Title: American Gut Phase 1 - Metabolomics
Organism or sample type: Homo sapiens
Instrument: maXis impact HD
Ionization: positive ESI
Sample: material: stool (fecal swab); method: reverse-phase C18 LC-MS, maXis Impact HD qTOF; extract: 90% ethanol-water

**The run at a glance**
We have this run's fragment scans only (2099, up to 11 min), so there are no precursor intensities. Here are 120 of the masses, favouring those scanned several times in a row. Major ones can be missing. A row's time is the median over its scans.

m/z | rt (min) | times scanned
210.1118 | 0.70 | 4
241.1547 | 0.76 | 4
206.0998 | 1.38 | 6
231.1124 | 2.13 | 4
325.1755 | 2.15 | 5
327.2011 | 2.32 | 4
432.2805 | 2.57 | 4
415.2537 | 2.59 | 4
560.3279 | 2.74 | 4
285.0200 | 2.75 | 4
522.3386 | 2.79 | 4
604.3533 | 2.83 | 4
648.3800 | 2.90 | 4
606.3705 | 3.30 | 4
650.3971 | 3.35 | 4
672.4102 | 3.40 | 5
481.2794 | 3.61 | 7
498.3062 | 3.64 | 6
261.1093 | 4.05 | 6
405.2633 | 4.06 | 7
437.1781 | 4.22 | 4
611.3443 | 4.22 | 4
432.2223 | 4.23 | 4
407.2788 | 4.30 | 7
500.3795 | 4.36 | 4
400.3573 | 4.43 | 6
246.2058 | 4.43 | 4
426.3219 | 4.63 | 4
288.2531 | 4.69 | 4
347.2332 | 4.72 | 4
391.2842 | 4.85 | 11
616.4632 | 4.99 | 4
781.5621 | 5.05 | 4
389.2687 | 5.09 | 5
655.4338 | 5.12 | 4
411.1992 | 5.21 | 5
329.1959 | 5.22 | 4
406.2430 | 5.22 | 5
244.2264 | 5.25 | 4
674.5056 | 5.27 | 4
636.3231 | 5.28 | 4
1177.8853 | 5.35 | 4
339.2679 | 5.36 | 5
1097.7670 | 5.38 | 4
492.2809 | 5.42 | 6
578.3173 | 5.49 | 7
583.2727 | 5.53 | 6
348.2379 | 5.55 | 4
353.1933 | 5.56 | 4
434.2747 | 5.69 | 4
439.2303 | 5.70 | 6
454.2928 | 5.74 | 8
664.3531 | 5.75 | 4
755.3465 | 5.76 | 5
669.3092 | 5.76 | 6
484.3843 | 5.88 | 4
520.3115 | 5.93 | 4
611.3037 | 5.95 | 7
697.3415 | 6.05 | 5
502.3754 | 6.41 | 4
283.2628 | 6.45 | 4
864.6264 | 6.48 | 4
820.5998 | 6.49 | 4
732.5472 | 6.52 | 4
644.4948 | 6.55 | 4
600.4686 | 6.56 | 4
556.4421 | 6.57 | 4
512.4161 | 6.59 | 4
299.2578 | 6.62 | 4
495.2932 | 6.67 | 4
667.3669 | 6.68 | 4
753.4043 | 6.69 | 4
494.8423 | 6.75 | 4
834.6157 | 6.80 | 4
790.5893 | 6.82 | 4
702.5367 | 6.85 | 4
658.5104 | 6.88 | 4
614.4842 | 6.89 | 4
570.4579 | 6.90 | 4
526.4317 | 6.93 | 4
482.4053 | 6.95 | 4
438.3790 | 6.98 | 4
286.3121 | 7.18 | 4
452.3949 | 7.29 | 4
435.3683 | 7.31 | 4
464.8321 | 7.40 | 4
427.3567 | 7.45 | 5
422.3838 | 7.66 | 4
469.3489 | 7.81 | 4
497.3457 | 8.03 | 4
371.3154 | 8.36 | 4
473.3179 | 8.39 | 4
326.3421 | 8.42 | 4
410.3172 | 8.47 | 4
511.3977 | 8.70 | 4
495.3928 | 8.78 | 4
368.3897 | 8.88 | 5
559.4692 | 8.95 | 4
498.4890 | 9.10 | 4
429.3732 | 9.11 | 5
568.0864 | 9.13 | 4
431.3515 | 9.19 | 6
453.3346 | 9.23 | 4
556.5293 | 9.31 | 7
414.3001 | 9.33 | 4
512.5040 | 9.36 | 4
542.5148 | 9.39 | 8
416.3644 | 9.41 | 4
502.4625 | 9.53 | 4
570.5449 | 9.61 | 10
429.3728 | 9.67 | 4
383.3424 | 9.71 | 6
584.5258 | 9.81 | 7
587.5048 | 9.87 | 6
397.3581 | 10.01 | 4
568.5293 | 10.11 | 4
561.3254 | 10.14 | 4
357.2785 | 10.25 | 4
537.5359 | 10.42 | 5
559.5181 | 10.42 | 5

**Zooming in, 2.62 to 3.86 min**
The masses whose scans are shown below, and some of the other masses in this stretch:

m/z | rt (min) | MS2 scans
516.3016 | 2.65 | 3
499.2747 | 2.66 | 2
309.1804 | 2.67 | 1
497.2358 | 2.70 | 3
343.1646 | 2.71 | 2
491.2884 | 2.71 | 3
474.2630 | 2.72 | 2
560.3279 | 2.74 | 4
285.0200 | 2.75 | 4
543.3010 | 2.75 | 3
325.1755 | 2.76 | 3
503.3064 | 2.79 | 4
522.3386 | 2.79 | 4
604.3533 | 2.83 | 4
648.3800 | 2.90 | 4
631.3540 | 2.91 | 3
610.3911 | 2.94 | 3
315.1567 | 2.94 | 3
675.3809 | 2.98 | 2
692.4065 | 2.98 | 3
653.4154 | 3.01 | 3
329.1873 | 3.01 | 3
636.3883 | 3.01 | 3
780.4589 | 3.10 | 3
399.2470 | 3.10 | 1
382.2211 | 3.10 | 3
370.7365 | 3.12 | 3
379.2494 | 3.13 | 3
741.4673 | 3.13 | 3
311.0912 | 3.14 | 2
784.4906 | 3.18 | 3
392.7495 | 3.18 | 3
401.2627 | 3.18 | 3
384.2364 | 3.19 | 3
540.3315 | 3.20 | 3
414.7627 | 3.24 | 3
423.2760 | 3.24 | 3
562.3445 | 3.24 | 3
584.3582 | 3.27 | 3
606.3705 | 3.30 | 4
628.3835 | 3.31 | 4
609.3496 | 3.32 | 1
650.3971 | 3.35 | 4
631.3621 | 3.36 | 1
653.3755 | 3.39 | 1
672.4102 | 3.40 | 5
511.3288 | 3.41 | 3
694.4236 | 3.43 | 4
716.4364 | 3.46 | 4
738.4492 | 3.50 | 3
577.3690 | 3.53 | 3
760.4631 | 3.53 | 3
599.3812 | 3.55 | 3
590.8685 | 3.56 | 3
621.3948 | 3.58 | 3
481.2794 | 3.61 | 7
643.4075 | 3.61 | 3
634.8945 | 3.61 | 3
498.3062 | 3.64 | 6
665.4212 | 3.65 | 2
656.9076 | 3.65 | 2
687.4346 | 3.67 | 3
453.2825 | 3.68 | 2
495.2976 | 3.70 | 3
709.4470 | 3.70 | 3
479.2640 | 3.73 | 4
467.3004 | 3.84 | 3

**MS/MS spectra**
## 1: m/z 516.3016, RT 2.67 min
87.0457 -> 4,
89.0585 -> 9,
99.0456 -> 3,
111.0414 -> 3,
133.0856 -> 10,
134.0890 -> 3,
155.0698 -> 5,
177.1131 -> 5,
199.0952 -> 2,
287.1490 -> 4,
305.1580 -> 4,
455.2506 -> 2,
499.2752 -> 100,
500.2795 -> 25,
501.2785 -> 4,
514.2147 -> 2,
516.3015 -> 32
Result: Likely formula C22H42O12 ([M+NH4]+, ion C22H46NO12+). Estimated probability 0.81.
Candidates for C22H42O12 [M+NH4]+, with the chance of each: OCCOCCOCCOCCOC1COC2C(OCCOCCOCCOCCO)COC12: 0.46; O=C(CCCCC(=O)OCCOCCOCCOCCO)OCCOCCOCCOCCO: 0.07; none of these: 0.47
Peaks: 133.0856: C6H13O3+; 155.0698: C8H11O3+; 499.2752: C22H43O12+ (NH3 lost); 516.3015: C22H46NO12+ (precursor)

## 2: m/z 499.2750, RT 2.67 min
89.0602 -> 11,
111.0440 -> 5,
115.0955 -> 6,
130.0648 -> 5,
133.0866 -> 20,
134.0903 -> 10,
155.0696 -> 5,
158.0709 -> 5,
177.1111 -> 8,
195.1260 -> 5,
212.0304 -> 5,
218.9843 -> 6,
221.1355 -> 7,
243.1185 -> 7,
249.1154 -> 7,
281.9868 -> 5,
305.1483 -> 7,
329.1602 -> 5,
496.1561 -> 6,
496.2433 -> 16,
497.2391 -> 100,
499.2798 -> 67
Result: Comes out with scan 1, and together they fit one molecule, C22H42O12, as [M+NH4]+ there and [M+H]+ here. Without that clue: Fragments with one fitting formula: 158.0709 C9H8N3+, 111.0440 C6H7O2+.

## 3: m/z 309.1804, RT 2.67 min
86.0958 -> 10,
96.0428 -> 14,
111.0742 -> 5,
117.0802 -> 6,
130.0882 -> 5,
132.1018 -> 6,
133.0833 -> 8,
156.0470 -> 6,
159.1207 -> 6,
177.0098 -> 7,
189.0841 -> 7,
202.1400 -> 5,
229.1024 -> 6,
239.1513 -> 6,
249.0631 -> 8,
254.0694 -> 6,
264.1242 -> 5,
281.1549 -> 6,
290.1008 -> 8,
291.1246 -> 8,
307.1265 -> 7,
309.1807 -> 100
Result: Ion formula probably C16H25N2O4+. This scan alone may not settle the call.

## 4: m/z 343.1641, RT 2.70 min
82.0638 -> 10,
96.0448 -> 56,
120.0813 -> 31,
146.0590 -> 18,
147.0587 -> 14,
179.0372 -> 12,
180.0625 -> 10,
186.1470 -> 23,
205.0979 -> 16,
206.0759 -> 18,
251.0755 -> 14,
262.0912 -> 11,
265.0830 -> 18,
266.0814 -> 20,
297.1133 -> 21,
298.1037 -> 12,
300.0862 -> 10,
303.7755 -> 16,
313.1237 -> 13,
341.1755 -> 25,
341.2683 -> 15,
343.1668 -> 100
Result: Fragments with one fitting formula: 96.0448 C5H6NO+.

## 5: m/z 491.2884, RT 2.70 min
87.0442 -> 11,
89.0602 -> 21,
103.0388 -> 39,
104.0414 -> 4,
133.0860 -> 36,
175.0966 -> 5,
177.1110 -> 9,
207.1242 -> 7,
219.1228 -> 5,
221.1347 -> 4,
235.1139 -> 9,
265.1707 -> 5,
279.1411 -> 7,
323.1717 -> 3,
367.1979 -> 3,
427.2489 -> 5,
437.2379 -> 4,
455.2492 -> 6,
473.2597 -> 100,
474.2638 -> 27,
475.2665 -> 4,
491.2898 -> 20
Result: Fragments with one fitting formula: 133.0860 C6H13O3+, 103.0388 C4H7O3+, 89.0602 C4H9O2+, 87.0442 C4H7O2+. Often a marker: 133.0860 (polyethylene glycol unit), 89.0602 (polyethylene glycol unit); isomers are possible.

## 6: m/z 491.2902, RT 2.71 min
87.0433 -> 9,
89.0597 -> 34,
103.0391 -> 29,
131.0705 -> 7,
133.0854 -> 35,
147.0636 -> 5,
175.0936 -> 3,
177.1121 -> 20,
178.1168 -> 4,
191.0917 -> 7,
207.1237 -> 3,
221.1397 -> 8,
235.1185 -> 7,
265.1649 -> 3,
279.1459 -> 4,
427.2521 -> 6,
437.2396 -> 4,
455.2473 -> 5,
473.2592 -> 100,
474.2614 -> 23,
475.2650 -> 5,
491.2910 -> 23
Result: Ion formula probably C28H44O5P+. The call may need more than this one scan.

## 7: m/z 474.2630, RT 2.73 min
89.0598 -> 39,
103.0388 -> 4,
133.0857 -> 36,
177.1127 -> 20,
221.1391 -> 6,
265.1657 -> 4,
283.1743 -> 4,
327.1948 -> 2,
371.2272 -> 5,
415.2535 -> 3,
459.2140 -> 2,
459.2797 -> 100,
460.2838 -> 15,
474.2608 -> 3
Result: Fragments with one fitting formula: 133.0857 C6H13O3+, 89.0598 C4H9O2+. Often a marker: 133.0857 (polyethylene glycol unit), 89.0598 (polyethylene glycol unit); isomers are possible.

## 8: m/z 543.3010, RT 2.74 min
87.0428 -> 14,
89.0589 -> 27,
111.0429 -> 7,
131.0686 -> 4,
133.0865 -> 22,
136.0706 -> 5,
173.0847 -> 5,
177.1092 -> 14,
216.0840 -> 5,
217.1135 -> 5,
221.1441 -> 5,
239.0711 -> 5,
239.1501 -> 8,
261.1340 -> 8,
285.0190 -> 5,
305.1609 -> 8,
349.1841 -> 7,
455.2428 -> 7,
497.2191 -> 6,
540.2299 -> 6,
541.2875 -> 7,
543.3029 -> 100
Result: Ion formula probably C24H47O13+. This scan alone may not settle the call.

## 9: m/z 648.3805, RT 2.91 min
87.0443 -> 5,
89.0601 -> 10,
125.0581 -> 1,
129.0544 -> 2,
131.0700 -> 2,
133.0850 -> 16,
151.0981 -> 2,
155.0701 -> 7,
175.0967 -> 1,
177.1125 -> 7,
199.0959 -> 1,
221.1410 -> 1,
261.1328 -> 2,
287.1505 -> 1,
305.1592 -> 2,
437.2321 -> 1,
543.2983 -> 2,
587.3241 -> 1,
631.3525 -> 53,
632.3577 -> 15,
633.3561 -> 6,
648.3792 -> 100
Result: Likely formula C28H54O15 ([M+NH4]+, ion C28H58NO15+). Estimated probability 0.94.
Candidates for C28H54O15 [M+NH4]+, with the chance of each: OCCOCCOCCOCCOCCOCCOC1COC2C(OCCOCCOCCOCCOCCO)COC12 (in silico): 0.08; O=C(O)CCCCC(=O)OCCOCCOCCOCCOCCOCCOCCOCCOCCOCCOCCO: 0.05; none of these: 0.87
Peaks: 87.0443: C4H7O2+; 89.0601: C4H9O2+; 133.0850: C6H13O3+; 155.0701: C8H11O3+; 631.3525: C28H55O15+ (NH3 lost); 648.3792: C28H58NO15+ (precursor)

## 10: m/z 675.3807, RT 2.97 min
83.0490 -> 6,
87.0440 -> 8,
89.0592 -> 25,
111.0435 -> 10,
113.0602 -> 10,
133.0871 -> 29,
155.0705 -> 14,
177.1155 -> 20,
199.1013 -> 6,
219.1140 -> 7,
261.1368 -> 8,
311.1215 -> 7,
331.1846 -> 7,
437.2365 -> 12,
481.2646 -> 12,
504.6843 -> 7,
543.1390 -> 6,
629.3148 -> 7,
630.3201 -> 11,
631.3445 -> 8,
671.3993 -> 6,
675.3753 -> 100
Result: Ion formula probably C30H59O16+. This ion alone may not settle the call.

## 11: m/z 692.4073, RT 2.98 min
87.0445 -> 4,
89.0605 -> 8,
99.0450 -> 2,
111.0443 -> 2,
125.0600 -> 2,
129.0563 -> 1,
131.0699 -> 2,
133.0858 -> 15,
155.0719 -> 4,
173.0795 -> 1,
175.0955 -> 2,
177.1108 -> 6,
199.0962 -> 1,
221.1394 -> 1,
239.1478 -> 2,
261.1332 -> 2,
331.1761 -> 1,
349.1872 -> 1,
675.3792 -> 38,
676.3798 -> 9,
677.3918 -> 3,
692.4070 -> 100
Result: Likely formula C30H58O16 ([M+NH4]+, ion C30H62NO16+). Estimated probability 0.92.
Candidates for C30H58O16 [M+NH4]+, with the chance of each: OCCOCCOCCOCCOCCOCCOC1COC2C(OCCOCCOCCOCCOCCOCCO)COC12 (in silico): 0.08; O=C(O)CCCCC(=O)OCCOCCOCCOCCOCCOCCOCCOCCOCCOCCOCCOCCO: 0.04; O=C(CCCCC(=O)OCCOCCOCCOCCOCCOCCO)OCCOCCOCCOCCOCCOCCO (in silico): 0.03; none of these: 0.85
Peaks: 87.0445: C4H7O2+; 111.0443: C6H7O2+; 125.0600: C7H9O2+; 131.0699: C6H11O3+; 133.0858: C6H13O3+; 175.0955: C8H15O4+; 239.1478: C10H23O6+; 261.1332: C12H21O6+; 675.3792: C30H59O16+ (NH3 lost); 692.4070: C30H62NO16+ (precursor)

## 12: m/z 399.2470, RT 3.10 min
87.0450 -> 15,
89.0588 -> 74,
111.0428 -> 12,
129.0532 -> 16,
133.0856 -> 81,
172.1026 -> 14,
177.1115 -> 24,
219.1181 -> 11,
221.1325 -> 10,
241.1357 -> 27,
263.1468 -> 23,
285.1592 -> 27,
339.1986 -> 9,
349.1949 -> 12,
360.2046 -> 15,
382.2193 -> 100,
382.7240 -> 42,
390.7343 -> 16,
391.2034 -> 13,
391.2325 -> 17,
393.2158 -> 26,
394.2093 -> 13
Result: Precursor loses NH3 to 382.2193. Fragments with one fitting formula: 133.0856 C6H13O3+, 89.0588 C4H9O2+. Often a marker: 133.0856 (polyethylene glycol unit), 89.0588 (polyethylene glycol unit); isomers are possible.

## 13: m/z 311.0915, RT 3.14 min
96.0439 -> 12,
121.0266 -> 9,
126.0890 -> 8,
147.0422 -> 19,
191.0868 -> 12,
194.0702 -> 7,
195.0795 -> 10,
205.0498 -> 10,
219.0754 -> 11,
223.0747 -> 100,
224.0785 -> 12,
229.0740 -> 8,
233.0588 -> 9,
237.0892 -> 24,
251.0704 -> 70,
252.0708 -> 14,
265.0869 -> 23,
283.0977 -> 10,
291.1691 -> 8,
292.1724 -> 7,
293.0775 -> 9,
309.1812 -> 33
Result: Ion formula C18H15O5+; adduct and structure open. Estimated probability 0.94.
Peaks: 195.0795: C14H11O+; 205.0498: C11H9O4+; 223.0747: C15H11O2+ (C3H4O3 lost); 233.0588: C16H9O2+ (C2H6O3 lost); 251.0704: C16H11O3+ (C2H4O2 lost)

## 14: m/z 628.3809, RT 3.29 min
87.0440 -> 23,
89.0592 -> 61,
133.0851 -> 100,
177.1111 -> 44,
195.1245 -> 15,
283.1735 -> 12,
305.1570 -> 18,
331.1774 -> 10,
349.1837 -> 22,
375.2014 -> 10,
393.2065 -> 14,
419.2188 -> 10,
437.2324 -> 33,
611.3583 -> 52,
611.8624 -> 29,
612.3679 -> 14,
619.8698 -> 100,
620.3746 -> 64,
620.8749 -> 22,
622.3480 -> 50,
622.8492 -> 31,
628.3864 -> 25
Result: Fragments with one fitting formula: 89.0592 C4H9O2+, 87.0440 C4H7O2+. Often a marker: 89.0592 (polyethylene glycol unit); isomers are possible.

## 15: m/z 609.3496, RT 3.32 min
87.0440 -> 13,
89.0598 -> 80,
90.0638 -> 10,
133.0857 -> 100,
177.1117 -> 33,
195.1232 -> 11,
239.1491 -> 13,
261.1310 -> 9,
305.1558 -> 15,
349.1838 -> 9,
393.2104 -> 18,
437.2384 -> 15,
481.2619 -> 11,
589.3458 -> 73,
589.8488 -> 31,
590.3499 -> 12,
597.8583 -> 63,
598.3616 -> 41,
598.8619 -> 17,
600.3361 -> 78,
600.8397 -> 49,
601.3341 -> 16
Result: Fragments with one fitting formula: 133.0857 C6H13O3+, 89.0598 C4H9O2+, 87.0440 C4H7O2+. Often a marker: 133.0857 (polyethylene glycol unit), 89.0598 (polyethylene glycol unit); isomers are possible.

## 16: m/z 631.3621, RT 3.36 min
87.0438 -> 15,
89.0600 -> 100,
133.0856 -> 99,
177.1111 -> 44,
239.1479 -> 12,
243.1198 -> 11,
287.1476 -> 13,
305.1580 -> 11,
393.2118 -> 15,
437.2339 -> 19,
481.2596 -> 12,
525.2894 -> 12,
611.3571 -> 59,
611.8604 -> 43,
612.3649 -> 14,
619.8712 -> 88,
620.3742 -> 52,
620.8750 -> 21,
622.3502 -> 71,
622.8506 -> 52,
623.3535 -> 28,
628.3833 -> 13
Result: Precursor loses HF to 611.3571. Fragments with one fitting formula: 133.0856 C6H13O3+, 89.0600 C4H9O2+, 87.0438 C4H7O2+. Often a marker: 133.0856 (polyethylene glycol unit), 89.0600 (polyethylene glycol unit); isomers are possible.

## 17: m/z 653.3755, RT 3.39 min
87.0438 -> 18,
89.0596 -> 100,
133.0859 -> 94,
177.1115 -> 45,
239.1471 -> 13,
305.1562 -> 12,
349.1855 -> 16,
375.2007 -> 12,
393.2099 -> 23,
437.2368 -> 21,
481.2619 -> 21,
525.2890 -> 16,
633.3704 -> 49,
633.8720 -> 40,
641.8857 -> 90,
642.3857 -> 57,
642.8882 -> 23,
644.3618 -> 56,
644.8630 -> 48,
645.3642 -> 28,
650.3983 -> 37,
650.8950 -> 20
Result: Precursor loses HF to 633.3704. Fragments with one fitting formula: 133.0859 C6H13O3+, 89.0596 C4H9O2+, 87.0438 C4H7O2+. Often a marker: 133.0859 (polyethylene glycol unit), 89.0596 (polyethylene glycol unit); isomers are possible.

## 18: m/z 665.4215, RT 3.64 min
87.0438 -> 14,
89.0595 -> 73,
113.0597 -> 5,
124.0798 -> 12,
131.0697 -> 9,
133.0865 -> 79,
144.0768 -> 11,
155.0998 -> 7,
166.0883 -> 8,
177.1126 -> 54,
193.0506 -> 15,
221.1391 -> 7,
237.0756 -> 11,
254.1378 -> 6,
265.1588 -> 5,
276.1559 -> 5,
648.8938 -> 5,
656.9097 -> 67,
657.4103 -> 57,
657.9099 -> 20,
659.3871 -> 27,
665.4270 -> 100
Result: Fragments with one fitting formula: 131.0697 C6H11O3+, 113.0597 C6H9O2+, 89.0595 C4H9O2+, 87.0438 C4H7O2+. Often a marker: 89.0595 (polyethylene glycol unit); isomers are possible.

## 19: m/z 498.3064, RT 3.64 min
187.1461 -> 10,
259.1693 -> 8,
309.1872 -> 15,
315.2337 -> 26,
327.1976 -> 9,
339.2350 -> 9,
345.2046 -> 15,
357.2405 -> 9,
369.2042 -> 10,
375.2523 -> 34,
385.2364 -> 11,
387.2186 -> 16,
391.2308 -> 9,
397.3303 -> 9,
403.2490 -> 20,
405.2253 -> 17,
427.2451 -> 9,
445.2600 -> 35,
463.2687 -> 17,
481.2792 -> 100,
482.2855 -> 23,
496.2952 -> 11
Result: Likely formula C26H40O8 ([M+NH4]+, ion C26H44NO8+). Estimated probability 0.76.
Peaks: 259.1693: C17H23O2+; 357.2405: C23H33O3+; 369.2042: C23H29O4+; 375.2523: C23H35O4+; 385.2364: C24H33O4+; 391.2308: C19H35O8+; 405.2253: C23H33O6+; 427.2451: C26H35O5+; 463.2687: C26H39O7+ (H2O + NH3 lost); 481.2792: C26H41O8+ (NH3 lost)

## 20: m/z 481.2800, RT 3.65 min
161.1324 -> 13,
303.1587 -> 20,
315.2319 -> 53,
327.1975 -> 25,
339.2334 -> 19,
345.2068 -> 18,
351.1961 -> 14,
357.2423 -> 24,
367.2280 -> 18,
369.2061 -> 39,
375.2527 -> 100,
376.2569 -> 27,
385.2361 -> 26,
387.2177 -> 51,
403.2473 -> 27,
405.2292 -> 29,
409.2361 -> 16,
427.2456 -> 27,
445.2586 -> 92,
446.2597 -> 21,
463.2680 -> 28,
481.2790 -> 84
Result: Appears at about the same time as scan 19, and the two masses fit one molecule, C26H40O8, as [M+NH4]+ there and [M+H]+ here. So this ion is probably C26H41O8+.
Peaks: 161.1324: C12H17+; 303.1587: C18H23O4+; 315.2319: C21H31O2+; 351.1961: C23H27O3+; 357.2423: C23H33O3+; 369.2061: C23H29O4+; 375.2527: C23H35O4+; 385.2361: C24H33O4+; 403.2473: C24H35O5+ (C2H6O3 lost); 409.2361: C26H33O4+; 427.2456: C26H35O5+ (3 H2O lost); 445.2586: C26H37O6+ (2 H2O lost); 463.2680: C26H39O7+ (H2O lost); 481.2790: C26H41O8+ (precursor)

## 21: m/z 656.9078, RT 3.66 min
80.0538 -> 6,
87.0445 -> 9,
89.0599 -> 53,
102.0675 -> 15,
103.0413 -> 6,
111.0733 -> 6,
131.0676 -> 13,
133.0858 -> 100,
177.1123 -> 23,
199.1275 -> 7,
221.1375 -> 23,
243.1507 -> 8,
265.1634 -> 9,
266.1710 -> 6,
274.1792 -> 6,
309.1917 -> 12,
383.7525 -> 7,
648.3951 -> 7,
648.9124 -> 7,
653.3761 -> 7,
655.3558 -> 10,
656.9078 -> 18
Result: Fragments with one fitting formula: 133.0858 C6H13O3+, 89.0599 C4H9O2+, 87.0445 C4H7O2+. Often a marker: 133.0858 (polyethylene glycol unit), 89.0599 (polyethylene glycol unit); isomers are possible.

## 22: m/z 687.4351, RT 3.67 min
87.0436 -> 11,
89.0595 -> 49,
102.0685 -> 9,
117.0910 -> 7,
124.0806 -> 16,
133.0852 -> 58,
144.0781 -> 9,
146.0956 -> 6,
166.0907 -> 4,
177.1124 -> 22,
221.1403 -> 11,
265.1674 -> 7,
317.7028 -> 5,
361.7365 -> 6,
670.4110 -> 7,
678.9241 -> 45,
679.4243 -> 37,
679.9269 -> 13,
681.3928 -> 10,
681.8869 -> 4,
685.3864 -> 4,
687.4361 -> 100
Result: Fragments with one fitting formula: 146.0956 C10H12N+, 117.0910 C6H13O2+, 89.0595 C4H9O2+, 87.0436 C4H7O2+. Often a marker: 89.0595 (polyethylene glycol unit); isomers are possible.

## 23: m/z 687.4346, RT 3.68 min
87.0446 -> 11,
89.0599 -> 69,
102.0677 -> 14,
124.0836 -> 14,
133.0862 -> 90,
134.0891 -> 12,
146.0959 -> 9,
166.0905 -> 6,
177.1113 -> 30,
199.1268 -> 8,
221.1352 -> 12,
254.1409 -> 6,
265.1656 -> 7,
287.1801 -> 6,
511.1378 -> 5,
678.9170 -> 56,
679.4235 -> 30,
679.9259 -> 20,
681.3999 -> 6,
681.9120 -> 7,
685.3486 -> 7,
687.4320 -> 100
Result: Fragments with one fitting formula: 146.0959 C10H12N+, 133.0862 C6H13O3+, 89.0599 C4H9O2+. Often a marker: 133.0862 (polyethylene glycol unit), 89.0599 (polyethylene glycol unit); isomers are possible.

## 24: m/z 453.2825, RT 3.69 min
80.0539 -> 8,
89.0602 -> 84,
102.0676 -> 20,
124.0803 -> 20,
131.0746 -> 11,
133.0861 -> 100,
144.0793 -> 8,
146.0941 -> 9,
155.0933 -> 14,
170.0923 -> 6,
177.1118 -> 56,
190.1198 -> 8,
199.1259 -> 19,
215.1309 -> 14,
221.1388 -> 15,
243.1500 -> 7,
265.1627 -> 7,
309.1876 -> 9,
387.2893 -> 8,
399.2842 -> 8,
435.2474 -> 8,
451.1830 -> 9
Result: Fragments with one fitting formula: 133.0861 C6H13O3+. Often a marker: 133.0861 (polyethylene glycol unit); isomers are possible.

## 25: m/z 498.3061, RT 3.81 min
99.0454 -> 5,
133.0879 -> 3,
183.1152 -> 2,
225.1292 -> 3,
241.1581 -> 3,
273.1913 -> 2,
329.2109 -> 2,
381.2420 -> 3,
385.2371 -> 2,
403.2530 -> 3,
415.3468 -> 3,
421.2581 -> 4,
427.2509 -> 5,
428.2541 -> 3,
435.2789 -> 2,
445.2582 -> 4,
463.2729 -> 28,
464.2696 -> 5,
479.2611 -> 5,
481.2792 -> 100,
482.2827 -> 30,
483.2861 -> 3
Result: Ion formula probably C26H44NO8+. This scan alone may not settle the call. Estimated probability 0.79.
Peaks: 445.2582: C26H37O6+ (2 H2O + NH3 lost); 481.2792: C26H41O8+ (NH3 lost)

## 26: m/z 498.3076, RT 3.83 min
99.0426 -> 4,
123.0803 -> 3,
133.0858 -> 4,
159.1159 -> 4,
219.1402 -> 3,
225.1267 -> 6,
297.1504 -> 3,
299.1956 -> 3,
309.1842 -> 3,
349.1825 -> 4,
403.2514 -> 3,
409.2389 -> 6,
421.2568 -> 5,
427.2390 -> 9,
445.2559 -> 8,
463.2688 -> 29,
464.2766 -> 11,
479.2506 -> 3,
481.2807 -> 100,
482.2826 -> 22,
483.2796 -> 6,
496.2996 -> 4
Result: Ion formula probably C26H44NO8+. This scan alone may not settle the call.

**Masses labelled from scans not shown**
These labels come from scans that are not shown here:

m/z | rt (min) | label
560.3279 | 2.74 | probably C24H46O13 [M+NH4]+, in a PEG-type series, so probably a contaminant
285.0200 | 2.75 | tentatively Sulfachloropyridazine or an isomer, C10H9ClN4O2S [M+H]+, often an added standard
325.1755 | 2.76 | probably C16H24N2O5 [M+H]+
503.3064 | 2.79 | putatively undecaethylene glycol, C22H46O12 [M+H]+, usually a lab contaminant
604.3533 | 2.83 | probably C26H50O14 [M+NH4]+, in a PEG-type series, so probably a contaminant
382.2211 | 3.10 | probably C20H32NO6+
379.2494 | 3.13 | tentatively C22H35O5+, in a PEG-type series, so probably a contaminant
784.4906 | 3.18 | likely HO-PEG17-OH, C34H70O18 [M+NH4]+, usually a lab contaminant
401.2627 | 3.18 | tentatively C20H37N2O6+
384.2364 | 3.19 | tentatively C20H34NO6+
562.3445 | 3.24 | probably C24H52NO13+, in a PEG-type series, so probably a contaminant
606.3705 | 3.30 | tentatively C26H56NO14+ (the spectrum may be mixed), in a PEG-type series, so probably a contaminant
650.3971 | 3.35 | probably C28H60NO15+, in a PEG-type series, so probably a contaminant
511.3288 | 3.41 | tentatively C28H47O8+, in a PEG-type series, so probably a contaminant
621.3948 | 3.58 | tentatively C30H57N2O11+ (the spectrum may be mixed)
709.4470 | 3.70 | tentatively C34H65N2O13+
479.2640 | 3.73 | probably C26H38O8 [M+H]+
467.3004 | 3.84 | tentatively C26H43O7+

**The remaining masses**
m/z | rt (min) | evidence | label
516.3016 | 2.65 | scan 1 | probably C22H42O12 [M+NH4]+
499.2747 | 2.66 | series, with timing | probably [M+H]+ of the molecule that gives 516.3016 (C22H42O12)
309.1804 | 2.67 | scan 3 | tentatively C16H25N2O4+
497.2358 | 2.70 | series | probably an ethoxylated polymer, in a series with steps of C2H4O
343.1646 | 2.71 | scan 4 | no label
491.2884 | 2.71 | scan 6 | tentatively C28H44O5P+
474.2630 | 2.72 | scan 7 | no label
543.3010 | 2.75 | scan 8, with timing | probably [M+H]+ of the molecule that gives 560.3279 (C24H46O13), in a PEG-type series, so probably a contaminant
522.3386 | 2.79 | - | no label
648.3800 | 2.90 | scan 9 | probably C28H54O15 [M+NH4]+, in a PEG-type series, so probably a contaminant
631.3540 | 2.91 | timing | probably [M+H]+ of the molecule that gives 648.3800 (C28H54O15), in a PEG-type series, so probably a contaminant
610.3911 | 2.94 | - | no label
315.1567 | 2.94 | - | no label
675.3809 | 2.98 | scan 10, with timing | probably [M+H]+ of the molecule that gives 692.4065 (C30H58O16), in a PEG-type series, so probably a contaminant
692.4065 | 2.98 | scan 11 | probably C30H58O16 [M+NH4]+, in a PEG-type series, so probably a contaminant
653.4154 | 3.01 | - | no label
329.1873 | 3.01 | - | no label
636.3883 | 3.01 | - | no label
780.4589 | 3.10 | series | probably an ethoxylated polymer, in a series with steps of C2H4O
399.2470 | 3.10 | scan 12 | no label
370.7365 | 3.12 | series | probably an ethoxylated polymer, in a series with steps of C2H4O
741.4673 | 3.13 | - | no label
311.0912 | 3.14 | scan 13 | C18H15O5+
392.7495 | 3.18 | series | probably an ethoxylated polymer, in a series with steps of C2H4O
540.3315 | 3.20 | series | probably an ethoxylated polymer, in a series with steps of C2H4O
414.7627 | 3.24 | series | probably an ethoxylated polymer, in a series with steps of C2H4O
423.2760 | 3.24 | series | probably an ethoxylated polymer, in a series with steps of C2H4O
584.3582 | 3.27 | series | probably an ethoxylated polymer, in a series with steps of C2H4O
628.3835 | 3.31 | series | probably an ethoxylated polymer, in a series with steps of C2H4O
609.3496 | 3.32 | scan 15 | no label
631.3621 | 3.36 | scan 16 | no label
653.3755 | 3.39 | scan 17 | no label
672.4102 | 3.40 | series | probably an ethoxylated polymer, in a series with steps of C2H4O
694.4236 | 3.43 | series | probably an ethoxylated polymer, in a series with steps of C2H4O
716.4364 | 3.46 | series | probably an ethoxylated polymer, in a series with steps of C2H4O
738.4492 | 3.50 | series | probably an ethoxylated polymer, in a series with steps of C2H4O
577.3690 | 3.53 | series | probably an ethoxylated polymer, in a series with steps of C2H4O
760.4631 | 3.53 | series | probably an ethoxylated polymer, in a series with steps of C2H4O
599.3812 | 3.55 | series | probably an ethoxylated polymer, in a series with steps of C2H4O
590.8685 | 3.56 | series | probably an ethoxylated polymer, in a series with steps of C2H4O
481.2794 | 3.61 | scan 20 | probably C26H40O8 [M+H]+
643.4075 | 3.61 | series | probably an ethoxylated polymer, in a series with steps of C2H4O
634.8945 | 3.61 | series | probably an ethoxylated polymer, in a series with steps of C2H4O
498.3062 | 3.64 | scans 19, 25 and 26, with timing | probably [M+NH4]+ of the molecule that gives 481.2794 (C26H40O8)
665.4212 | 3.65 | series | probably an ethoxylated polymer, in a series with steps of C2H4O
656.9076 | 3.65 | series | probably an ethoxylated polymer, in a series with steps of C2H4O
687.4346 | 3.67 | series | probably an ethoxylated polymer, in a series with steps of C2H4O
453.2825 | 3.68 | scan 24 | no label
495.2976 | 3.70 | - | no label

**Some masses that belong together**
- At 2.65 min, 2 masses probably come from one molecule, C22H42O12: 516.3016 [M+NH4]+ and 499.2747 [M+H]+.
- At 2.74 min, 2 masses probably come from one molecule, C24H46O13, in a PEG-type series, so probably a contaminant: 560.3279 [M+NH4]+ and 543.3010 [M+H]+.
- At 2.90 min, 2 masses probably come from one molecule, C28H54O15, in a PEG-type series, so probably a contaminant: 648.3800 [M+NH4]+ and 631.3540 [M+H]+.
- At 2.98 min, 2 masses probably come from one molecule, C30H58O16, in a PEG-type series, so probably a contaminant: 692.4065 [M+NH4]+ and 675.3809 [M+H]+.
- At 3.61 min, 2 masses probably come from one molecule, C26H40O8: 481.2794 [M+H]+ and 498.3062 [M+NH4]+.